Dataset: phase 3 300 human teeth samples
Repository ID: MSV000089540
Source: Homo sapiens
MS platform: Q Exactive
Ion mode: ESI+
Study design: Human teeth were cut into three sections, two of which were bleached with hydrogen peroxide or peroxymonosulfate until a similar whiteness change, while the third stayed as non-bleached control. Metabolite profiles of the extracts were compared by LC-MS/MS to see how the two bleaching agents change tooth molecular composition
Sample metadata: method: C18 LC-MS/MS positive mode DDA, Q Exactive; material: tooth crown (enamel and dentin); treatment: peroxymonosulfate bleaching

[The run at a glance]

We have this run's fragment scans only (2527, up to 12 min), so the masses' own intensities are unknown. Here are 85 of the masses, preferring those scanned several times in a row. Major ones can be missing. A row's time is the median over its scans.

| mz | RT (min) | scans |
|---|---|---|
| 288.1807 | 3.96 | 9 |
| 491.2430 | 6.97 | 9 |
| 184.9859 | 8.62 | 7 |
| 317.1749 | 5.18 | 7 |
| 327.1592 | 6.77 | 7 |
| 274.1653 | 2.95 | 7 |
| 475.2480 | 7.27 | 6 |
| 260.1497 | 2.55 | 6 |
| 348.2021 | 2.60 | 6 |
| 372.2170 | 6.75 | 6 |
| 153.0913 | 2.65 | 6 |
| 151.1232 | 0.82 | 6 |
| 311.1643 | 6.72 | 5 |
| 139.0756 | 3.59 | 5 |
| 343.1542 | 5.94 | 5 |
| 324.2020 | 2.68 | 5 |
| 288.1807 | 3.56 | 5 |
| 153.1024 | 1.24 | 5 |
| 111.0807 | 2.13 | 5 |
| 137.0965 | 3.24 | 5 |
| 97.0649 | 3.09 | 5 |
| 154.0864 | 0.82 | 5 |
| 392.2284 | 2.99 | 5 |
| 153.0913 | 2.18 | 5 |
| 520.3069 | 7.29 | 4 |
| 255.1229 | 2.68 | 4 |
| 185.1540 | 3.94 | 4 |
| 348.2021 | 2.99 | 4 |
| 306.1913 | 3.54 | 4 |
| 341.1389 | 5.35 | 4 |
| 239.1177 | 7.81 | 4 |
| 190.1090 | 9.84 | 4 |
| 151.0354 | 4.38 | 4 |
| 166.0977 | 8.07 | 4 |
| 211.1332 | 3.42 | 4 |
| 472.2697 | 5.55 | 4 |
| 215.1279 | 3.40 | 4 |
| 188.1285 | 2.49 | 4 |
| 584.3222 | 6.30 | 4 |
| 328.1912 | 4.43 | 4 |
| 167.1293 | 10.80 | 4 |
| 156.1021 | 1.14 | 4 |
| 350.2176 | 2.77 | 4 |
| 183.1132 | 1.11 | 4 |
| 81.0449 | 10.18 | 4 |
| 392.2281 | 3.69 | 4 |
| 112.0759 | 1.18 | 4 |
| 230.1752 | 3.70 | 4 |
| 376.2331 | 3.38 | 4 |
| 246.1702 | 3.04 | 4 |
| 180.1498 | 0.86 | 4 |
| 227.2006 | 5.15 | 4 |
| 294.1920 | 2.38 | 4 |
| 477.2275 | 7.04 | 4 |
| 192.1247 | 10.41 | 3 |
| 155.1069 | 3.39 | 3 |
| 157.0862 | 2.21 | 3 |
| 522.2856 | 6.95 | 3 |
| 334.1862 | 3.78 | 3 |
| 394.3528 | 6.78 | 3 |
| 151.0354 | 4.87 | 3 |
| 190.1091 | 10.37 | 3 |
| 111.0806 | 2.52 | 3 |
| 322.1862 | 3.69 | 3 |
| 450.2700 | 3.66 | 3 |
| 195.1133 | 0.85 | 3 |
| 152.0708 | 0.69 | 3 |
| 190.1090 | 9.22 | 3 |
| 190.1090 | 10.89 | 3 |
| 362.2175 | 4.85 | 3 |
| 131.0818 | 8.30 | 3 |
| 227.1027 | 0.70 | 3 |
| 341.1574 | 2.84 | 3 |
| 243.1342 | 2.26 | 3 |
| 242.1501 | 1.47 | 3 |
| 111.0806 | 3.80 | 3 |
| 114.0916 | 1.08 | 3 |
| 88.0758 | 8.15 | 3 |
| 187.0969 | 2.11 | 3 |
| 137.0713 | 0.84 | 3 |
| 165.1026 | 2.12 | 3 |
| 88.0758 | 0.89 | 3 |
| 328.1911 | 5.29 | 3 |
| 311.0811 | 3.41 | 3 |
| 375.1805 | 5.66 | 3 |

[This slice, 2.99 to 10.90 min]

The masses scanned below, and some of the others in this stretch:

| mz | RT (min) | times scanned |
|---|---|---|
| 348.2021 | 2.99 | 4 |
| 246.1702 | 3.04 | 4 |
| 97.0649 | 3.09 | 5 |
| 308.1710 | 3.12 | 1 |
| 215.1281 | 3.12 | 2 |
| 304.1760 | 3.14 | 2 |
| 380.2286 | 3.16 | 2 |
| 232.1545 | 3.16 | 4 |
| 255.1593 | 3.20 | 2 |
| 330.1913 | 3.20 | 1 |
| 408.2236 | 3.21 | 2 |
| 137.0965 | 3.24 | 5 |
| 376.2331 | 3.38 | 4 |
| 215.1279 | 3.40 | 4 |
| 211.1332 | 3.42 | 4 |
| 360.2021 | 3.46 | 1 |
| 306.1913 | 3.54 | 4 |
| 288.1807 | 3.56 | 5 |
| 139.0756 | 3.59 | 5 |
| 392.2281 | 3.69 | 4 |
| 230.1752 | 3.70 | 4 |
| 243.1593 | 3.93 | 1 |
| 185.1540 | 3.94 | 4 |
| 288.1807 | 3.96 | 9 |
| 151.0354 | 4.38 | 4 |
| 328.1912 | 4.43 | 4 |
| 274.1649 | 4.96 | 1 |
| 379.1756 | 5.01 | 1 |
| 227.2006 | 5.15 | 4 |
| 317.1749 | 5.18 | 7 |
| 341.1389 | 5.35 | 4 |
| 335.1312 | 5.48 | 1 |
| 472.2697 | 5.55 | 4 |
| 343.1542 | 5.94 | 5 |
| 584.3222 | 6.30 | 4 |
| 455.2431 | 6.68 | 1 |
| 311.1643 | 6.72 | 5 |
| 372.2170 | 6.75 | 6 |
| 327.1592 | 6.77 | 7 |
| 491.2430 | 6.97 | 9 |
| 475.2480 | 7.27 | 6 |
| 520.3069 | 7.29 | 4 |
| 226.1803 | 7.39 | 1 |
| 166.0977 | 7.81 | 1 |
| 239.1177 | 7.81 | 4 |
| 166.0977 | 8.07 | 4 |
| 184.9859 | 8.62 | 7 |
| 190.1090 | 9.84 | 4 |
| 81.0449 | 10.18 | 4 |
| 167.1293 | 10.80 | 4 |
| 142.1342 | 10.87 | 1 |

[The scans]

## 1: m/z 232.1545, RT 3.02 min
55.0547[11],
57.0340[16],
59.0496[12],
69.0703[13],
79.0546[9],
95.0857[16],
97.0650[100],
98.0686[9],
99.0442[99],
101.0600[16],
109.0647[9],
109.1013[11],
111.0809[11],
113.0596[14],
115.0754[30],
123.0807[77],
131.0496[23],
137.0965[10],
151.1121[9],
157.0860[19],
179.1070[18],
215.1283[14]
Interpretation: Composition C11H22NO4+; not identified further.
Peaks: m/z 55.0547 C4H7+ loss of C7H15NO4 | m/z 57.0340 C3H5O+ loss of C8H17NO3 | m/z 59.0496 C3H7O+ loss of C8H15NO3 | m/z 69.0703 C5H9+ loss of C6H13NO4 | m/z 79.0546 C6H7+ | m/z 95.0857 C7H11+ loss of C4H11NO4 | m/z 97.0650 C6H9O+ loss of C5H13NO3 | m/z 99.0442 C5H7O2+ loss of C6H15NO2 | m/z 101.0600 C5H9O2+ loss of C6H13NO2 | m/z 109.0647 C7H9O+ | m/z 109.1013 C8H13+ loss of C3H9NO4 | m/z 111.0809 C7H11O+ loss of C4H11NO3 | m/z 113.0596 C6H9O2+ loss of C5H13NO2 | m/z 115.0754 C6H11O2+ loss of C5H11NO2 | m/z 137.0965 C9H13O+ | m/z 151.1121 C10H15O+ | m/z 157.0860 C8H13O3+ loss of C3H9NO | m/z 179.1070 C11H15O2+ loss of 2 H2O + NH3 | m/z 215.1283 C11H19O4+ loss of NH3

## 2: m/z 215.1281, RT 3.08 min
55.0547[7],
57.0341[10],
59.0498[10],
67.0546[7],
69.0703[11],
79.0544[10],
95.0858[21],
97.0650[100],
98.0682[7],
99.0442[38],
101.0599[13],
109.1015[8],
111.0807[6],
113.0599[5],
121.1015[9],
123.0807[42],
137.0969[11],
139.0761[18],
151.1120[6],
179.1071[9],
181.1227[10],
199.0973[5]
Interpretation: Likely formula C11H18O4 ([M+H]+, ion C11H19O4+).
Peaks: m/z 55.0547 C4H7+ loss of C7H12O4 | m/z 57.0341 C3H5O+ loss of C8H14O3 | m/z 59.0498 C3H7O+ loss of C8H12O3 | m/z 67.0546 C5H7+ loss of C6H12O4 | m/z 69.0703 C5H9+ loss of C6H10O4 | m/z 79.0544 C6H7+ loss of C5H12O4 | m/z 95.0858 C7H11+ loss of C4H8O4 | m/z 97.0650 C6H9O+ loss of C5H10O3 | m/z 99.0442 C5H7O2+ loss of C6H12O2 | m/z 101.0599 C5H9O2+ loss of C6H10O2 | m/z 109.1015 C8H13+ loss of C3H6O4 | m/z 111.0807 C7H11O+ loss of C4H8O3 | m/z 113.0599 C6H9O2+ loss of C5H10O2 | m/z 121.1015 C9H13+ loss of C2H6O4 | m/z 137.0969 C9H13O+ loss of C2H6O3 | m/z 139.0761 C8H11O2+ loss of C3H8O2 | m/z 151.1120 C10H15O+ loss of CH2O2 + H2O | m/z 179.1071 C11H15O2+ loss of 2 H2O | m/z 199.0973 C10H15O4+ loss of CH4

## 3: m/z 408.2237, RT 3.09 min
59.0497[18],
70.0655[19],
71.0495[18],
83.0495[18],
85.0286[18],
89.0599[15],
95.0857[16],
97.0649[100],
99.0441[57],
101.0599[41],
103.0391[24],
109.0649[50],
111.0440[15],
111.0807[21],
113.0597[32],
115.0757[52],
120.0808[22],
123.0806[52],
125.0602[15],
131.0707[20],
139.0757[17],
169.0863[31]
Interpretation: Composition C18H34NO9+; not identified further.
Peaks: m/z 59.0497 C3H7O+ | m/z 71.0495 C4H7O+ | m/z 83.0495 C5H7O+ | m/z 85.0286 C4H5O2+ | m/z 89.0599 C4H9O2+ | m/z 95.0857 C7H11+ | m/z 97.0649 C6H9O+ | m/z 99.0441 C5H7O2+ | m/z 101.0599 C5H9O2+ | m/z 103.0391 C4H7O3+ | m/z 109.0649 C7H9O+ | m/z 111.0440 C6H7O2+ | m/z 111.0807 C7H11O+ | m/z 113.0597 C6H9O2+ | m/z 115.0757 C6H11O2+ | m/z 125.0602 C7H9O2+ | m/z 131.0707 C6H11O3+ | m/z 139.0757 C8H11O2+ | m/z 169.0863 C9H13O3+

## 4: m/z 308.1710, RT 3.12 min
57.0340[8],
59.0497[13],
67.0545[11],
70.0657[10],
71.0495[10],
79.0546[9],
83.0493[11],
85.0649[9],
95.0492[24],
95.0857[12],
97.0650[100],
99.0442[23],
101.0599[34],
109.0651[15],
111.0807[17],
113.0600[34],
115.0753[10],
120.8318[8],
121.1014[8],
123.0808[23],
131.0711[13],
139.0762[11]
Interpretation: Likely formula C13H22O7 ([M+NH4]+, ion C13H26NO7+).
Peaks: m/z 57.0340 C3H5O+ | m/z 59.0497 C3H7O+ | m/z 67.0545 C5H7+ | m/z 71.0495 C4H7O+ | m/z 79.0546 C6H7+ | m/z 83.0493 C5H7O+ | m/z 85.0649 C5H9O+ | m/z 95.0492 C6H7O+ | m/z 95.0857 C7H11+ | m/z 97.0650 C6H9O+ | m/z 99.0442 C5H7O2+ | m/z 101.0599 C5H9O2+ | m/z 109.0651 C7H9O+ | m/z 111.0807 C7H11O+ loss of C6H15NO6 | m/z 113.0600 C6H9O2+ loss of C7H17NO5 | m/z 115.0753 C6H11O2+ loss of C7H15NO5 | m/z 121.1014 C9H13+ | m/z 131.0711 C6H11O3+ loss of C7H15NO4 | m/z 139.0762 C8H11O2+

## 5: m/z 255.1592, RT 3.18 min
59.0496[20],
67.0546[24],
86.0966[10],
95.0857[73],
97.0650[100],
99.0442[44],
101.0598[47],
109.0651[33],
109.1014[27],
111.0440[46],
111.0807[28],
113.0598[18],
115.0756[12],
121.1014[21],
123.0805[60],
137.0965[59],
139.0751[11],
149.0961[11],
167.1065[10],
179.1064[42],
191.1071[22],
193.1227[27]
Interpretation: The ion is best explained as C14H23O4+.
Peaks: m/z 59.0496 C3H7O+ loss of C11H16O3 | m/z 67.0546 C5H7+ loss of C9H16O4 | m/z 95.0857 C7H11+ loss of C7H12O4 | m/z 97.0650 C6H9O+ loss of C8H14O3 | m/z 99.0442 C5H7O2+ loss of C9H16O2 | m/z 101.0598 C5H9O2+ loss of C9H14O2 | m/z 109.0651 C7H9O+ loss of C7H14O3 | m/z 109.1014 C8H13+ loss of C6H10O4 | m/z 111.0440 C6H7O2+ loss of C8H16O2 | m/z 111.0807 C7H11O+ loss of C7H12O3 | m/z 113.0598 C6H9O2+ loss of C8H14O2 | m/z 115.0756 C6H11O2+ loss of C8H12O2 | m/z 121.1014 C9H13+ loss of C5H10O4 | m/z 137.0965 C9H13O+ loss of C5H10O3 | m/z 139.0751 C8H11O2+ loss of C6H12O2 | m/z 149.0961 C10H13O+ loss of C4H10O3 | m/z 167.1065 C10H15O2+ loss of C4H8O2 | m/z 179.1064 C11H15O2+ loss of C3H8O2 | m/z 191.1071 C12H15O2+ | m/z 193.1227 C12H17O2+ loss of C2H6O2

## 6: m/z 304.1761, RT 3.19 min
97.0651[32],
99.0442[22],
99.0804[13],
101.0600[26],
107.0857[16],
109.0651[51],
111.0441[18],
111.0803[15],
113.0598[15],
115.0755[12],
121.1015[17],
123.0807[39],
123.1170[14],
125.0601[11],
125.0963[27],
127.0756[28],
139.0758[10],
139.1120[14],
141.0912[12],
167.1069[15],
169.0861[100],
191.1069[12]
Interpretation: Likely formula C14H22O6 ([M+NH4]+, ion C14H26NO6+).
Peaks: m/z 97.0651 C6H9O+ | m/z 99.0442 C5H7O2+ | m/z 99.0804 C6H11O+ | m/z 101.0600 C5H9O2+ | m/z 107.0857 C8H11+ loss of C6H15NO6 | m/z 109.0651 C7H9O+ loss of C7H17NO5 | m/z 111.0441 C6H7O2+ loss of C8H19NO4 | m/z 111.0803 C7H11O+ loss of C7H15NO5 | m/z 113.0598 C6H9O2+ loss of C8H17NO4 | m/z 115.0755 C6H11O2+ loss of C8H15NO4 | m/z 121.1015 C9H13+ loss of C5H13NO6 | m/z 123.1170 C9H15+ loss of C5H11NO6 | m/z 125.0601 C7H9O2+ loss of C7H17NO4 | m/z 125.0963 C8H13O+ loss of C6H13NO5 | m/z 127.0756 C7H11O2+ loss of C7H15NO4 | m/z 139.0758 C8H11O2+ loss of C6H15NO4 | m/z 139.1120 C9H15O+ loss of C5H11NO5 | m/z 141.0912 C8H13O2+ loss of C6H13NO4 | m/z 167.1069 C10H15O2+ loss of C4H11NO4 | m/z 169.0861 C9H13O3+ loss of C5H13NO3 | m/z 191.1069 C12H15O2+

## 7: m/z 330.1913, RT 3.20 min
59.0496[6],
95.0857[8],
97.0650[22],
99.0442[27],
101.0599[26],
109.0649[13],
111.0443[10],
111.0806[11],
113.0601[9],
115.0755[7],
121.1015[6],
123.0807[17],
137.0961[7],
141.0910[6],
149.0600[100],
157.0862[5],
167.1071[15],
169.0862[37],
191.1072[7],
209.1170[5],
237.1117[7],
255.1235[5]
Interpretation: Likely formula C16H24O6 ([M+NH4]+, ion C16H28NO6+). Class: Benzene and substituted derivatives.
Possible structures for C16H24O6 [M+NH4]+ (probability): 2-[2-[2-(2-methoxyethoxy)ethoxy]ethoxy]ethyl benzoate, COCCOCCOCCOCCOC(=O)c1ccccc1, p=47% | other, p=53%
Peaks: m/z 59.0496 C3H7O+ | m/z 95.0857 C7H11+ | m/z 97.0650 C6H9O+ | m/z 99.0442 C5H7O2+ | m/z 101.0599 C5H9O2+ | m/z 109.0649 C7H9O+ | m/z 111.0443 C6H7O2+ | m/z 111.0806 C7H11O+ | m/z 113.0601 C6H9O2+ | m/z 115.0755 C6H11O2+ | m/z 121.1015 C9H13+ | m/z 137.0961 C9H13O+ loss of C7H15NO5 | m/z 141.0910 C8H13O2+ loss of C8H15NO4 | m/z 149.0600 C9H9O2+ | m/z 157.0862 C8H13O3+ loss of C8H15NO3 | m/z 167.1071 C10H15O2+ loss of C6H13NO4 | m/z 169.0862 C9H13O3+ loss of C7H15NO3 | m/z 209.1170 C12H17O3+ loss of C4H11NO3 | m/z 237.1117 C13H17O4+ | m/z 255.1235 C13H19O5+ loss of C3H9NO

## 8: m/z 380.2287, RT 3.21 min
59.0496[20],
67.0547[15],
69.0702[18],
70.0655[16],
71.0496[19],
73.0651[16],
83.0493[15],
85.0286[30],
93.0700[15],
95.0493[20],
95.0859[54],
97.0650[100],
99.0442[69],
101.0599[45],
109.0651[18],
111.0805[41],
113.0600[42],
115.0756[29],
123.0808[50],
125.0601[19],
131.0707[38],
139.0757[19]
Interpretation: Likely formula C17H30O8 ([M+NH4]+, ion C17H34NO8+).
Peaks: m/z 59.0496 C3H7O+ | m/z 67.0547 C5H7+ | m/z 69.0702 C5H9+ | m/z 71.0496 C4H7O+ | m/z 73.0651 C4H9O+ | m/z 83.0493 C5H7O+ | m/z 85.0286 C4H5O2+ | m/z 93.0700 C7H9+ | m/z 95.0493 C6H7O+ | m/z 95.0859 C7H11+ | m/z 97.0650 C6H9O+ | m/z 99.0442 C5H7O2+ | m/z 101.0599 C5H9O2+ | m/z 109.0651 C7H9O+ | m/z 111.0805 C7H11O+ | m/z 113.0600 C6H9O2+ | m/z 115.0756 C6H11O2+ | m/z 125.0601 C7H9O2+ | m/z 131.0707 C6H11O3+ | m/z 139.0757 C8H11O2+

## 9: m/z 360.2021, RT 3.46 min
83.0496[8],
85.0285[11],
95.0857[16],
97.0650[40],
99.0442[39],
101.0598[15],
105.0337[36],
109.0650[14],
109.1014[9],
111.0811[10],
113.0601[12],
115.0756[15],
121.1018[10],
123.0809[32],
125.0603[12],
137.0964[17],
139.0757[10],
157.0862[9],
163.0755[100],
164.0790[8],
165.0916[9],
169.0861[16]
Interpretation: Level 4: C17H30NO7+.
Peaks: m/z 83.0496 C5H7O+ | m/z 85.0285 C4H5O2+ | m/z 95.0857 C7H11+ | m/z 97.0650 C6H9O+ | m/z 99.0442 C5H7O2+ | m/z 101.0598 C5H9O2+ | m/z 105.0337 C7H5O+ | m/z 109.0650 C7H9O+ | m/z 109.1014 C8H13+ | m/z 111.0811 C7H11O+ | m/z 113.0601 C6H9O2+ | m/z 115.0756 C6H11O2+ | m/z 121.1018 C9H13+ | m/z 125.0603 C7H9O2+ | m/z 137.0964 C9H13O+ | m/z 139.0757 C8H11O2+ | m/z 157.0862 C8H13O3+ | m/z 163.0755 C10H11O2+ | m/z 165.0916 C10H13O2+ loss of C7H17NO5 | m/z 169.0861 C9H13O3+ loss of C8H17NO4

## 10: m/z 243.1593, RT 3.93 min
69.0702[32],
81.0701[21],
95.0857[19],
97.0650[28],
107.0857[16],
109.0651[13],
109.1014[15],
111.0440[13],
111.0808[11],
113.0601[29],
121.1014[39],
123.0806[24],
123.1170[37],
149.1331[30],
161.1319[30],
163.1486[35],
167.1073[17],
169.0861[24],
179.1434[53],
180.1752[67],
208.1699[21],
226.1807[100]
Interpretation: Likely formula C13H22O4 ([M+H]+, ion C13H23O4+).
Peaks: m/z 69.0702 C5H9+ loss of C8H14O4 | m/z 81.0701 C6H9+ loss of C7H14O4 | m/z 95.0857 C7H11+ loss of C6H12O4 | m/z 97.0650 C6H9O+ loss of C7H14O3 | m/z 107.0857 C8H11+ loss of C5H12O4 | m/z 109.0651 C7H9O+ loss of C6H14O3 | m/z 109.1014 C8H13+ loss of C5H10O4 | m/z 111.0440 C6H7O2+ loss of C7H16O2 | m/z 111.0808 C7H11O+ loss of C6H12O3 | m/z 113.0601 C6H9O2+ loss of C7H14O2 | m/z 121.1014 C9H13+ loss of C4H10O4 | m/z 123.1170 C9H15+ loss of C4H8O4 | m/z 149.1331 C11H17+ loss of C2H6O4 | m/z 161.1319 C12H17+ | m/z 163.1486 C12H19+ loss of CH4O4 | m/z 167.1073 C10H15O2+ loss of C3H8O2 | m/z 169.0861 C9H13O3+ loss of C4H10O | m/z 179.1434 C12H19O+ loss of CH2O2 + H2O

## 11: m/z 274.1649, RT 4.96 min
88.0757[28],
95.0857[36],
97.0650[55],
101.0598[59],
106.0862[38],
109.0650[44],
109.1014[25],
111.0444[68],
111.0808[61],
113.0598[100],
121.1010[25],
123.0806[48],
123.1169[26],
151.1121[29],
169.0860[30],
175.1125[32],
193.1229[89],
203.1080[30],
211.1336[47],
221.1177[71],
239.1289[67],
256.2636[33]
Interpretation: Tentative composition C13H24NO5+.
Peaks: m/z 88.0757 C4H10NO+ loss of C9H14O4 | m/z 95.0857 C7H11+ loss of C6H13NO5 | m/z 97.0650 C6H9O+ loss of C7H15NO4 | m/z 101.0598 C5H9O2+ loss of C8H15NO3 | m/z 106.0862 C4H12NO2+ loss of C9H12O3 | m/z 109.0650 C7H9O+ loss of C6H15NO4 | m/z 109.1014 C8H13+ loss of C5H11NO5 | m/z 111.0444 C6H7O2+ loss of C7H17NO3 | m/z 111.0808 C7H11O+ loss of C6H13NO4 | m/z 113.0598 C6H9O2+ loss of C7H15NO3 | m/z 121.1010 C9H13+ loss of C4H11NO5 | m/z 123.1169 C9H15+ loss of C4H9NO5 | m/z 151.1121 C10H15O+ loss of C3H9NO4 | m/z 169.0860 C9H13O3+ loss of C4H11NO2 | m/z 175.1125 C12H15O+ | m/z 193.1229 C12H17O2+ | m/z 203.1080 C13H15O2+ | m/z 211.1336 C12H19O3+ loss of CH5NO2 | m/z 221.1177 C13H17O3+ loss of 2 H2O + NH3 | m/z 239.1289 C13H19O4+ loss of H2O + NH3

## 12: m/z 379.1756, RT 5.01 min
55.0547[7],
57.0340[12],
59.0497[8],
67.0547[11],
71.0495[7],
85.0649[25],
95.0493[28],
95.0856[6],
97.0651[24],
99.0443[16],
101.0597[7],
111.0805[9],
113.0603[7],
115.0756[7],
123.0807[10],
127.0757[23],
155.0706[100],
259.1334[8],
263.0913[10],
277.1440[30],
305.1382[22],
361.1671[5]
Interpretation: Likely formula C20H26O7 ([M+H]+, ion C20H27O7+).
Peaks: m/z 55.0547 C4H7+ | m/z 57.0340 C3H5O+ | m/z 59.0497 C3H7O+ | m/z 67.0547 C5H7+ | m/z 71.0495 C4H7O+ | m/z 85.0649 C5H9O+ | m/z 95.0493 C6H7O+ | m/z 95.0856 C7H11+ | m/z 97.0651 C6H9O+ | m/z 99.0443 C5H7O2+ | m/z 101.0597 C5H9O2+ | m/z 111.0805 C7H11O+ | m/z 113.0603 C6H9O2+ | m/z 115.0756 C6H11O2+ | m/z 127.0757 C7H11O2+ | m/z 155.0706 C8H11O3+ | m/z 259.1334 C16H19O3+ loss of C4H8O4 | m/z 263.0913 C14H15O5+ loss of C6H12O2 | m/z 277.1440 C16H21O4+ loss of C4H6O3 | m/z 305.1382 C17H21O5+ loss of C3H6O2

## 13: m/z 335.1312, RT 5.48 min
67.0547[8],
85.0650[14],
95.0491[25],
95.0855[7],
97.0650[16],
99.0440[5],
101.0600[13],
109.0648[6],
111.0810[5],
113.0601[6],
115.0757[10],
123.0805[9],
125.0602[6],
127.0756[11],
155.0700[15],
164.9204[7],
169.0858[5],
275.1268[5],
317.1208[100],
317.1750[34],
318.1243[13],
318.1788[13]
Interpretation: Losses from the precursor: H2O to 317.1208. By mass alone: 127.0756 C7H11O2+, 125.0602 C7H9O2+, 115.0757 C6H11O2+, 113.0601 C6H9O2+, 109.0648 C7H9O+, 101.0600 C5H9O2+, 99.0440 C5H7O2+, 97.0650 C6H9O+, 95.0855 C7H11+, 95.0491 C6H7O+, 85.0650 C5H9O+, 67.0547 C5H7+. No formula scored well. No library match.

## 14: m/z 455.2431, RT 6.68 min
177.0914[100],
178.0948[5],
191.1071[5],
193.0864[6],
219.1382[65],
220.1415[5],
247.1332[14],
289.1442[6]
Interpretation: Tentative composition C27H35O6+.
Peaks: m/z 177.0914 C11H13O2+ | m/z 191.1071 C12H15O2+ | m/z 193.0864 C11H13O3+ | m/z 219.1382 C14H19O2+ | m/z 247.1332 C15H19O3+ | m/z 289.1442 C17H21O4+ loss of C10H14O2

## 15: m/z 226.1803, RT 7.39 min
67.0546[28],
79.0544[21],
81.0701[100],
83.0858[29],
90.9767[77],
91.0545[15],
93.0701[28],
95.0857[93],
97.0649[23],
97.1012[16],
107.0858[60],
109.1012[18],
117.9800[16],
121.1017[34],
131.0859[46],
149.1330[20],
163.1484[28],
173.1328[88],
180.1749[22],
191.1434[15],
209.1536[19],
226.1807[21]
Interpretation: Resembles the [M+H-H2O]+ spectrum of Brassylic acid (O=C(O)CCCCCCCCCCCC(=O)O, m/z 227.1642); the precursor differs by +HN -O. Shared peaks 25, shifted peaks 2. That gives C13H24NO2+. The link is tentative.
Peaks: m/z 79.0544 C6H7+ loss of C7H17NO2 | m/z 81.0701 C6H9+ loss of C7H15NO2 | m/z 83.0858 C6H11+ loss of C7H13NO2 | m/z 91.0545 C7H7+ | m/z 93.0701 C7H9+ loss of C6H15NO2 | m/z 95.0857 C7H11+ loss of C6H13NO2 | m/z 97.0649 C6H9O+ loss of C7H15NO | m/z 97.1012 C7H13+ loss of C6H11NO2 | m/z 107.0858 C8H11+ loss of C5H13NO2 | m/z 109.1012 C8H13+ loss of C5H11NO2 | m/z 121.1017 C9H13+ loss of C4H11NO2 | m/z 131.0859 C10H11+ | m/z 149.1330 C11H17+ loss of C2H7NO2 | m/z 163.1484 C12H19+ loss of CH5NO2 | m/z 173.1328 C13H17+ loss of 2 H2O + NH3 | m/z 180.1749 C12H22N+ loss of CH2O2 | m/z 191.1434 C13H19O+ loss of H2O + NH3 | m/z 209.1536 C13H21O2+ loss of NH3 | m/z 226.1807 precursor

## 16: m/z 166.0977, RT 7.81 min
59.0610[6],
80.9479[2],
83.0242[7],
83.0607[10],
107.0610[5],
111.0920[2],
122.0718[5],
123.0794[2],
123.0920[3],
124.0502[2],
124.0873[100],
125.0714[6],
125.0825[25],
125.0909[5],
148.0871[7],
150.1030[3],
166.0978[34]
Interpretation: Composition C8H12N3O+; not identified further.
Peaks: m/z 59.0610 C2H7N2+ loss of C6H5NO | m/z 83.0242 C3H3N2O+ loss of C5H9N | m/z 83.0607 C4H7N2+ loss of C4H5NO | m/z 107.0610 C6H7N2+ loss of C2H5NO | m/z 122.0718 C6H8N3+ loss of C2H4O | m/z 124.0873 C6H10N3+ loss of C2H2O | m/z 125.0714 C6H9N2O+ loss of C2H3N | m/z 148.0871 C8H10N3+ loss of H2O | m/z 166.0978 precursor

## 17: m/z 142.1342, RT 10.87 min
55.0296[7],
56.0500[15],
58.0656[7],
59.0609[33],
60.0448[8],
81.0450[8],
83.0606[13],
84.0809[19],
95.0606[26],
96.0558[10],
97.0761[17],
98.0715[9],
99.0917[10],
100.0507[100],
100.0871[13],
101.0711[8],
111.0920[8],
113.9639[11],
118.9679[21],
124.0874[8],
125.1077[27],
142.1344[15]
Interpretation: Composition C7H16N3+; not identified further. Some main peaks are unassigned, so the spectrum may be mixed.

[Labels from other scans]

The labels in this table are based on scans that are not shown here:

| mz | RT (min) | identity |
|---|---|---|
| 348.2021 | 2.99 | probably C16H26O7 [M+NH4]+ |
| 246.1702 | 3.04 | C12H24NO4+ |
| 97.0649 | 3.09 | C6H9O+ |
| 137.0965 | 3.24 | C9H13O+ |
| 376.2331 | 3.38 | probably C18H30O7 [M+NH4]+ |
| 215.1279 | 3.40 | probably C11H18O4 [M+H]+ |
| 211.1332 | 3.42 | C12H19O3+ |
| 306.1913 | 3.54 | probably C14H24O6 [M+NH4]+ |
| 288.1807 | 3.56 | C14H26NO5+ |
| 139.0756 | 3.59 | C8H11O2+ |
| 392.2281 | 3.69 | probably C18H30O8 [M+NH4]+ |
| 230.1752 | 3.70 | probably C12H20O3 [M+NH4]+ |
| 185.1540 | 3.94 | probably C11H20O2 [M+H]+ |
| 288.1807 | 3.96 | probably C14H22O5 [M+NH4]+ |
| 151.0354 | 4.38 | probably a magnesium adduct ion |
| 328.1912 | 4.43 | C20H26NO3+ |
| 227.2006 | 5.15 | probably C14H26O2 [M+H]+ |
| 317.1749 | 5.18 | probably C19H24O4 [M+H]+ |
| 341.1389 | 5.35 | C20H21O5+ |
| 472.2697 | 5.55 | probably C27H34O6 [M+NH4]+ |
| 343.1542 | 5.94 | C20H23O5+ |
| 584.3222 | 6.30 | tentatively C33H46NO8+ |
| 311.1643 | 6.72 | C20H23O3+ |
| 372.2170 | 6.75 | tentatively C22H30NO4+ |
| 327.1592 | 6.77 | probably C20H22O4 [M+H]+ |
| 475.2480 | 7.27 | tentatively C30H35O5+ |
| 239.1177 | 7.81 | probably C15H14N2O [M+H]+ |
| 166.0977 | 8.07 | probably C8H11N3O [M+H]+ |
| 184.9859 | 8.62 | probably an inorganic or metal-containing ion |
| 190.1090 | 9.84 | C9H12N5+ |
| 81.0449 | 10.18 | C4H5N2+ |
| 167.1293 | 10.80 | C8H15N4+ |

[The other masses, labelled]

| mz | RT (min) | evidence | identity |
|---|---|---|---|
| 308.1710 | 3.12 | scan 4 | probably C13H22O7 [M+NH4]+ |
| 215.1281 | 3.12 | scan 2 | probably C11H18O4 [M+H]+ |
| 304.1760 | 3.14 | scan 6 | probably C14H22O6 [M+NH4]+ |
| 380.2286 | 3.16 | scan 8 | probably C17H30O8 [M+NH4]+ |
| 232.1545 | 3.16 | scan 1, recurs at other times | C11H22NO4+ (perhaps background, or a peak's tail) |
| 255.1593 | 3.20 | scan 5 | C14H23O4+ |
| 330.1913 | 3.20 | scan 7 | probably C16H24O6 [M+NH4]+ |
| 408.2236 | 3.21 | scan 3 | C18H34NO9+ |
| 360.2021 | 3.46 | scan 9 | C17H30NO7+ |
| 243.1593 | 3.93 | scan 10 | probably C13H22O4 [M+H]+ |
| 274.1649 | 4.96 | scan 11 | tentatively C13H24NO5+ |
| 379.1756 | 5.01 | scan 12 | probably C20H26O7 [M+H]+ |
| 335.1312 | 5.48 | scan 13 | unlabelled |
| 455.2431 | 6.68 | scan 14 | tentatively C27H35O6+ |
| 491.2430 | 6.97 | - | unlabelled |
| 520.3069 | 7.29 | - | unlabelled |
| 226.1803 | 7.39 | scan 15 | C13H24NO2+ |
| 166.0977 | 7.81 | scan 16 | C8H12N3O+ |
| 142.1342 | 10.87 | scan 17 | probably C7H16N3+ (the spectrum may be mixed) |